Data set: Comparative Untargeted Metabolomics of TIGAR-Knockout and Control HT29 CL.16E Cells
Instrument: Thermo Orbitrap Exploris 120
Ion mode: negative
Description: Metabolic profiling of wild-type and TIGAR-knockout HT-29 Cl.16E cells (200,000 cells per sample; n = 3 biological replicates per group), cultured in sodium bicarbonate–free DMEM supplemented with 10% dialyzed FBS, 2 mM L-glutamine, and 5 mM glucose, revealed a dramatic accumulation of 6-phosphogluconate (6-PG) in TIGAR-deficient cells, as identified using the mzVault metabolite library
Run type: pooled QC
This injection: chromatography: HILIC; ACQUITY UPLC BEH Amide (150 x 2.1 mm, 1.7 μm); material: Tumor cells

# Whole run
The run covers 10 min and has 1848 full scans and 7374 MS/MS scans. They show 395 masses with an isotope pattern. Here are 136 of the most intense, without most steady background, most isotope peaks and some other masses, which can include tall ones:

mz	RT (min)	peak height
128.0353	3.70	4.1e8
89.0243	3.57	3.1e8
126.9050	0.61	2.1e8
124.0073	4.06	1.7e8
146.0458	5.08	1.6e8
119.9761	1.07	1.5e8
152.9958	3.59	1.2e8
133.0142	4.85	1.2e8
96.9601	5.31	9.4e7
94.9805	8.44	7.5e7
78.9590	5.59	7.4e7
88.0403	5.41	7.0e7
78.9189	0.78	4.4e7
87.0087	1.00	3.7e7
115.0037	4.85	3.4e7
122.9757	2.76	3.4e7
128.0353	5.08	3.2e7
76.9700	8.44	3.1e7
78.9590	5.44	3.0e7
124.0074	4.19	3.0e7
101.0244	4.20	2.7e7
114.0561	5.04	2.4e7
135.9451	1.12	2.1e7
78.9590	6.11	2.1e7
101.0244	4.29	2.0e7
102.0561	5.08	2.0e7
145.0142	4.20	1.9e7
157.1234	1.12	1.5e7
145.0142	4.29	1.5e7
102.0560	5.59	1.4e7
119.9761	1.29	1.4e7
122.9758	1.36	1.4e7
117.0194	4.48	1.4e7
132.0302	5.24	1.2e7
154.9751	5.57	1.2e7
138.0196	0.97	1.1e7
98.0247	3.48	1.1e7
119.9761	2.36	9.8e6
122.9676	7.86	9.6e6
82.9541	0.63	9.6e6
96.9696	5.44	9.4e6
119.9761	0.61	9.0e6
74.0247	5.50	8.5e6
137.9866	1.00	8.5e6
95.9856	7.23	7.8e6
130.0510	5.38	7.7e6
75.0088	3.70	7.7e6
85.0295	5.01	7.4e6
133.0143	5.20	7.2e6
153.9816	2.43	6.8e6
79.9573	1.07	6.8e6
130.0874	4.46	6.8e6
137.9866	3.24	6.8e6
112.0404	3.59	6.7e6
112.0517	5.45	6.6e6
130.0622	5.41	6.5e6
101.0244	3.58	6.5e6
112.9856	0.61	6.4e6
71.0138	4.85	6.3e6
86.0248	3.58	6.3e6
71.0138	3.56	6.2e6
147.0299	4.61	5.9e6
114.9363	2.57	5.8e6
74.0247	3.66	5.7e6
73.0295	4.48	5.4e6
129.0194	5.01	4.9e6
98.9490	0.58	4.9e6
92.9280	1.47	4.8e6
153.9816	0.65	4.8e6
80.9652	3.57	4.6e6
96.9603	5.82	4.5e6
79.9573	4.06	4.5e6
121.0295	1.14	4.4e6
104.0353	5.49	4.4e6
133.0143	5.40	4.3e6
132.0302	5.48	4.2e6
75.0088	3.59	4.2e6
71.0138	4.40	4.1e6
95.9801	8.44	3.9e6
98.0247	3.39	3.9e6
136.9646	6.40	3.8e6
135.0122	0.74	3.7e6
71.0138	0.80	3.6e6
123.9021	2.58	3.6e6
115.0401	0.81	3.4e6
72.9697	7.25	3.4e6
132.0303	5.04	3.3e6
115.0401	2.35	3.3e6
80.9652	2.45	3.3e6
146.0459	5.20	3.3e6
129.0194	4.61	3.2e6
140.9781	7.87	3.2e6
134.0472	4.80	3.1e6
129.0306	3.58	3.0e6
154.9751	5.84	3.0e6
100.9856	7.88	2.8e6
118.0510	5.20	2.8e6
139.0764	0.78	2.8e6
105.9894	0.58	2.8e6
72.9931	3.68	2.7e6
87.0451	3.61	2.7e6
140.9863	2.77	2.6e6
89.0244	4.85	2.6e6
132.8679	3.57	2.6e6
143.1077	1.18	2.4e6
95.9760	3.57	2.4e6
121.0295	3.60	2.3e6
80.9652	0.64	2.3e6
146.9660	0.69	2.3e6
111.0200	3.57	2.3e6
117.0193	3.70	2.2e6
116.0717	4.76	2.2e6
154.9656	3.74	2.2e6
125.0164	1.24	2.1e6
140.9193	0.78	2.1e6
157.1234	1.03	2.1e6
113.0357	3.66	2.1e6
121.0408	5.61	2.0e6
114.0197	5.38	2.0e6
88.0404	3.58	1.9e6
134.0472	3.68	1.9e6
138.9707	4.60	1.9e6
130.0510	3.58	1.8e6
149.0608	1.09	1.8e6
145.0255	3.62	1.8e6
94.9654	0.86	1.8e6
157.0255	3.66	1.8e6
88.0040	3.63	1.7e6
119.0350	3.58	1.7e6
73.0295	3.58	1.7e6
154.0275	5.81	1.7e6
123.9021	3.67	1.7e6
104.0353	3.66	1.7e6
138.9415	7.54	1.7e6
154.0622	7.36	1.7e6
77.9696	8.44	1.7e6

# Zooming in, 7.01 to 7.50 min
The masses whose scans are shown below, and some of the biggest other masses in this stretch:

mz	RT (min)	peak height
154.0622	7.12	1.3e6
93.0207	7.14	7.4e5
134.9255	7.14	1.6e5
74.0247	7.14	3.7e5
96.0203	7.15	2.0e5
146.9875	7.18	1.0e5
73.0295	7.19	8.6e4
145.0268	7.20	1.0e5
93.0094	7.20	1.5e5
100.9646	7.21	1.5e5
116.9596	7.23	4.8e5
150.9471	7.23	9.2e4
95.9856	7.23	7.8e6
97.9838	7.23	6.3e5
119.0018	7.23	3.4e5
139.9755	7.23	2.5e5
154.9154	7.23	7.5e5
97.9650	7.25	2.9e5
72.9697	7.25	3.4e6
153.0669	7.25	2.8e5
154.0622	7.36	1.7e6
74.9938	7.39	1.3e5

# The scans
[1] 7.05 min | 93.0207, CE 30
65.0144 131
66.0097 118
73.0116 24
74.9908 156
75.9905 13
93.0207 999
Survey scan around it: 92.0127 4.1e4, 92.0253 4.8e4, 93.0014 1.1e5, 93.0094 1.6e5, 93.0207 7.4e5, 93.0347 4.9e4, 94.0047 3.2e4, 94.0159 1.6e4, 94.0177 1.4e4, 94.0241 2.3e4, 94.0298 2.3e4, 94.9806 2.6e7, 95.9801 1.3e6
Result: C3HN4-; most likely C3H2N4 as [M-H]-. No structure assigned.

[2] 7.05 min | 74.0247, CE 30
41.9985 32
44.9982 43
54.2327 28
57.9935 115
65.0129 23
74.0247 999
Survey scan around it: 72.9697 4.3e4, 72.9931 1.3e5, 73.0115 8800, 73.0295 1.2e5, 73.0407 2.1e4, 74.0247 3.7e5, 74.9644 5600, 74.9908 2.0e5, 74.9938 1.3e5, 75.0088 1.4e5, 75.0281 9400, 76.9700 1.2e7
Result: C2H4NO2-; most likely C2H5NO2 as [M-H]-. No structure assigned.
Possible structures for C2H5NO2 [M-H]- (probability): 0.42 Acetohydroxamic acid, CC(=O)NO; 0.05 Glycine, NCC(=O)O; 0.53 something else
Fragment ions: 74.0247 C2H4NO2- (precursor); 57.9935 CNO2- (CH4 lost); 44.9982 CHO2- (CH3N lost); 41.9985 CNO- (CH4O lost)

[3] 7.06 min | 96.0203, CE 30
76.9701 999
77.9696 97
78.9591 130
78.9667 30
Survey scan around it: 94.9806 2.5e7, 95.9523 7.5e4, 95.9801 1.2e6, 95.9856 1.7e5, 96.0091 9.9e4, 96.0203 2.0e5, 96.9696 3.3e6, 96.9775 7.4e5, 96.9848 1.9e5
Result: Reads as inorganic or metal-containing ion. This scan alone may not settle the call. The spectrum may be mixed.

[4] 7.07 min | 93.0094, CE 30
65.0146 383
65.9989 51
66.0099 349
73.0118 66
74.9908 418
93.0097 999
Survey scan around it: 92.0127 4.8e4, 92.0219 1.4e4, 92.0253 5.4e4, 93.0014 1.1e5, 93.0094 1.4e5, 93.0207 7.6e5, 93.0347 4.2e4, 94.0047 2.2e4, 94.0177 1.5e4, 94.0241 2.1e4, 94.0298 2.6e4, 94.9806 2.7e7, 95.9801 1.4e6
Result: C4HN2O-; most likely C4H2N2O as [M-H]-. No structure assigned. The spectrum may be mixed.

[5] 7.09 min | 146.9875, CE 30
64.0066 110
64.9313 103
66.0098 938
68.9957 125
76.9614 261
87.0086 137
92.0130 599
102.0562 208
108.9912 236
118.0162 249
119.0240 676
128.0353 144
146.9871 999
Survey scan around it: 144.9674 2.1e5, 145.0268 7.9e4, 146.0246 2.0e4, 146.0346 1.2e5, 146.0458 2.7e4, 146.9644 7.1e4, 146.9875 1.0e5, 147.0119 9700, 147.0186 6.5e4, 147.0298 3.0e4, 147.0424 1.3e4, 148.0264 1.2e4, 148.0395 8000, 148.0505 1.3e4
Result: By mass alone: 87.0086 C3H3O3-. No formula scored well. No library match. The spectrum may be mixed.

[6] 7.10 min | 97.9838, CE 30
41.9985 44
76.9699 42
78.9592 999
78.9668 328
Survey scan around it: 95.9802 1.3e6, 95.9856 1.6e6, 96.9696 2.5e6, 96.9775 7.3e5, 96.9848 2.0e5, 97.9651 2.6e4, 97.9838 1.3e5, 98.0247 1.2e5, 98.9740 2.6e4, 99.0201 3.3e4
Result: Reads as inorganic or metal-containing ion. The spectrum may be mixed.

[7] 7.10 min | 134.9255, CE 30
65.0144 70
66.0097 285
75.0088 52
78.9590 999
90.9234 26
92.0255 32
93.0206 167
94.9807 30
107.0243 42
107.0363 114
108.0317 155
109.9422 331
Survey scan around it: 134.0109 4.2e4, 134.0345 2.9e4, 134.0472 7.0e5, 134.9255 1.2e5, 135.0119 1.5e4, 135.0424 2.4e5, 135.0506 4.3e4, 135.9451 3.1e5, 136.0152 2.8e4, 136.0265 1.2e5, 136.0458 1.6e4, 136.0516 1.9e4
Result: No formula scored well. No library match. The spectrum may be mixed.

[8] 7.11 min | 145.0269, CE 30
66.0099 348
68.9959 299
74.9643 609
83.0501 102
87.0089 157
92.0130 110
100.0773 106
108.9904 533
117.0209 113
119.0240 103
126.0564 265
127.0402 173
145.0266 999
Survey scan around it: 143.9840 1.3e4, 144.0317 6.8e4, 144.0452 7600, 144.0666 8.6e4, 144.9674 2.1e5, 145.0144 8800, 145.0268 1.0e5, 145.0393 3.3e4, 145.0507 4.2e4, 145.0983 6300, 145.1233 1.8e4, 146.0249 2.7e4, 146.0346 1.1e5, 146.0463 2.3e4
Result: By mass alone: 87.0089 C3H3O3-. No formula scored well. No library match. The spectrum may be mixed.

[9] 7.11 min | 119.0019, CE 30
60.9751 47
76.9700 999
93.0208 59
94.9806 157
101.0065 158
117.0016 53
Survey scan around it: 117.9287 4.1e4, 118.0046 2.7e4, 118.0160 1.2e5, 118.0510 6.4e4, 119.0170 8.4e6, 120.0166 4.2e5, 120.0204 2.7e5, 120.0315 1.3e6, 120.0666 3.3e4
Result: Reads as inorganic or metal-containing ion. The spectrum may be mixed.

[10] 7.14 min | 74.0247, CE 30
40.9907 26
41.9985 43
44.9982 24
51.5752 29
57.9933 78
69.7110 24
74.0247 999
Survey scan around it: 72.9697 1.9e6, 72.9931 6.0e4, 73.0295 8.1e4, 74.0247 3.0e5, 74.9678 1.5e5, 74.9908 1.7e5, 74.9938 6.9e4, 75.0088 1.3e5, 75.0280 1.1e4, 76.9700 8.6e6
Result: C2H4NO2-; most likely C2H5NO2 as [M-H]-. No structure assigned. Likely class: Carboxylic acids and derivatives.
Possible structures for C2H5NO2 [M-H]- (probability): 0.41 Acetohydroxamic acid, CC(=O)NO; 0.05 Glycine, NCC(=O)O; 0.54 something else
Fragment ions: 74.0247 C2H4NO2- (precursor); 57.9933 CNO2- (CH4 lost); 44.9982 CHO2- (CH3N lost); 41.9985 CNO- (CH4O lost)

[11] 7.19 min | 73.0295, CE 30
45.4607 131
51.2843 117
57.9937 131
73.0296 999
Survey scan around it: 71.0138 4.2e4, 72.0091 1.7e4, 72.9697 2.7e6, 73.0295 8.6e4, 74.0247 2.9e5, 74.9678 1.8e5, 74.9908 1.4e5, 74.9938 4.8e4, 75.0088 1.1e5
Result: Composition C3H5O2-; not identified further. This scan alone may not settle the call. The spectrum may be mixed.

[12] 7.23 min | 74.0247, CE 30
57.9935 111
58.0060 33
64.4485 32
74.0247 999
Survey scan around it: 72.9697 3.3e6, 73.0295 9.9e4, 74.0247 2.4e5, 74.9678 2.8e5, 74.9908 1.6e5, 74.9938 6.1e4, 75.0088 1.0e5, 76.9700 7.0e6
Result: Tentatively Acetohydroxamic acid, CC(=O)NO or a related isomer (C2H5NO2, [M-H]-).
Possible structures for C2H5NO2 [M-H]- (probability): 0.47 Acetohydroxamic acid, CC(=O)NO; 0.53 something else
Fragment ions: 74.0247 C2H4NO2- (precursor); 57.9935 CNO2- (CH4 lost)

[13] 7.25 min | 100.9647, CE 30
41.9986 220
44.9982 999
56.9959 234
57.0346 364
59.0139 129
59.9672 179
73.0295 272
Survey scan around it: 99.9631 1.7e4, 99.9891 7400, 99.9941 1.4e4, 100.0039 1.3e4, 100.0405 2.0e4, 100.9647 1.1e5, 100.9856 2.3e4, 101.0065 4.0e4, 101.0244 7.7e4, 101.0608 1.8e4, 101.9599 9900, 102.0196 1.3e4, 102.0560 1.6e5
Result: No formula scored well. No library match. The spectrum may be mixed.

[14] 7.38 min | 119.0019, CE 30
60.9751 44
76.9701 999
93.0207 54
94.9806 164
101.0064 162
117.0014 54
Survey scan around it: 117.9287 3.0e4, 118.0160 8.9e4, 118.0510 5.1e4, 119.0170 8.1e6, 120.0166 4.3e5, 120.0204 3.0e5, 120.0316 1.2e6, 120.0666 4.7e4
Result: Reads as inorganic or metal-containing ion. The spectrum may be mixed.

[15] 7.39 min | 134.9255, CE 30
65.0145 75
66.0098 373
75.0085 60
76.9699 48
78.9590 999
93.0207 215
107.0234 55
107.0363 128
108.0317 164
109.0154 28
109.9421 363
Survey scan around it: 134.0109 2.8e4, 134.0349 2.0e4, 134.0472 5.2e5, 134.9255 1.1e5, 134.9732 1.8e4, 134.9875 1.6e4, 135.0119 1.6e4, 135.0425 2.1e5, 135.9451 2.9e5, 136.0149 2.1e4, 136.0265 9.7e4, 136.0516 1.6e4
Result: No formula scored well. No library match. The spectrum may be mixed.

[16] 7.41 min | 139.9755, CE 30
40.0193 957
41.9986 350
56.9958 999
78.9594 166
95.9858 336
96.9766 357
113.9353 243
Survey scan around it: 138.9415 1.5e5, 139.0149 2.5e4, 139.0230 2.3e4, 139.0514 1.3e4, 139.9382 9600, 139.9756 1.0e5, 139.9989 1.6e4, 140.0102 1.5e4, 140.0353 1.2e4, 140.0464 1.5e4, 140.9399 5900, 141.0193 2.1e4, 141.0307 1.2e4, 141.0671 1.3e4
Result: Mass differences fit CO2 to 95.9858, H3PO4 to 41.9986. No formula scored well. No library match.

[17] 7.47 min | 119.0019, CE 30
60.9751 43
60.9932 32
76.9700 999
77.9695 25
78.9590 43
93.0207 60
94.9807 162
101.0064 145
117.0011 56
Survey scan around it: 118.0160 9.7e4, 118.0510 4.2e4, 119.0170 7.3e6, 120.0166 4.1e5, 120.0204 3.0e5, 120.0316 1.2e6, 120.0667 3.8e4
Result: Reads as inorganic or metal-containing ion. The spectrum may be mixed.

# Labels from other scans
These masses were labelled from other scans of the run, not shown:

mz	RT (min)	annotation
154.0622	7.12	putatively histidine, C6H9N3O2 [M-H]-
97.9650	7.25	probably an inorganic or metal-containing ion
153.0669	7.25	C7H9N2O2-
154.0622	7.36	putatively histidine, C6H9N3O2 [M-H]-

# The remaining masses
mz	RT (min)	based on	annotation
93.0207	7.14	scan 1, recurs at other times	probably C3H2N4 [M-H]- (perhaps background, or a peak's tail)
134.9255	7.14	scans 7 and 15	unknown
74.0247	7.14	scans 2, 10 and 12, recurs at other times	tentatively Acetohydroxamic acid or an isomer, C2H5NO2 [M-H]- (perhaps background, or a peak's tail)
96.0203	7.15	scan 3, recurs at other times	probably an inorganic or metal-containing ion (perhaps background, or a peak's tail)
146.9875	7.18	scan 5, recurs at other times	unknown (perhaps background, or a peak's tail)
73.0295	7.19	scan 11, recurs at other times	probably C3H5O2- (the spectrum may be mixed) (perhaps background, or a peak's tail)
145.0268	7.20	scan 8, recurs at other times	unknown (perhaps background, or a peak's tail)
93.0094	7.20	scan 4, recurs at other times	probably C4H2N2O [M-H]- (the spectrum may be mixed) (perhaps background, or a peak's tail)
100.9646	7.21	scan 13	unknown
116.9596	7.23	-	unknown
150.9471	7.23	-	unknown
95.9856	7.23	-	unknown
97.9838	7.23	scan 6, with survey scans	probably an isotope peak of 95.9856
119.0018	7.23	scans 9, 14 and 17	probably an inorganic or metal-containing ion
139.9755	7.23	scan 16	unknown
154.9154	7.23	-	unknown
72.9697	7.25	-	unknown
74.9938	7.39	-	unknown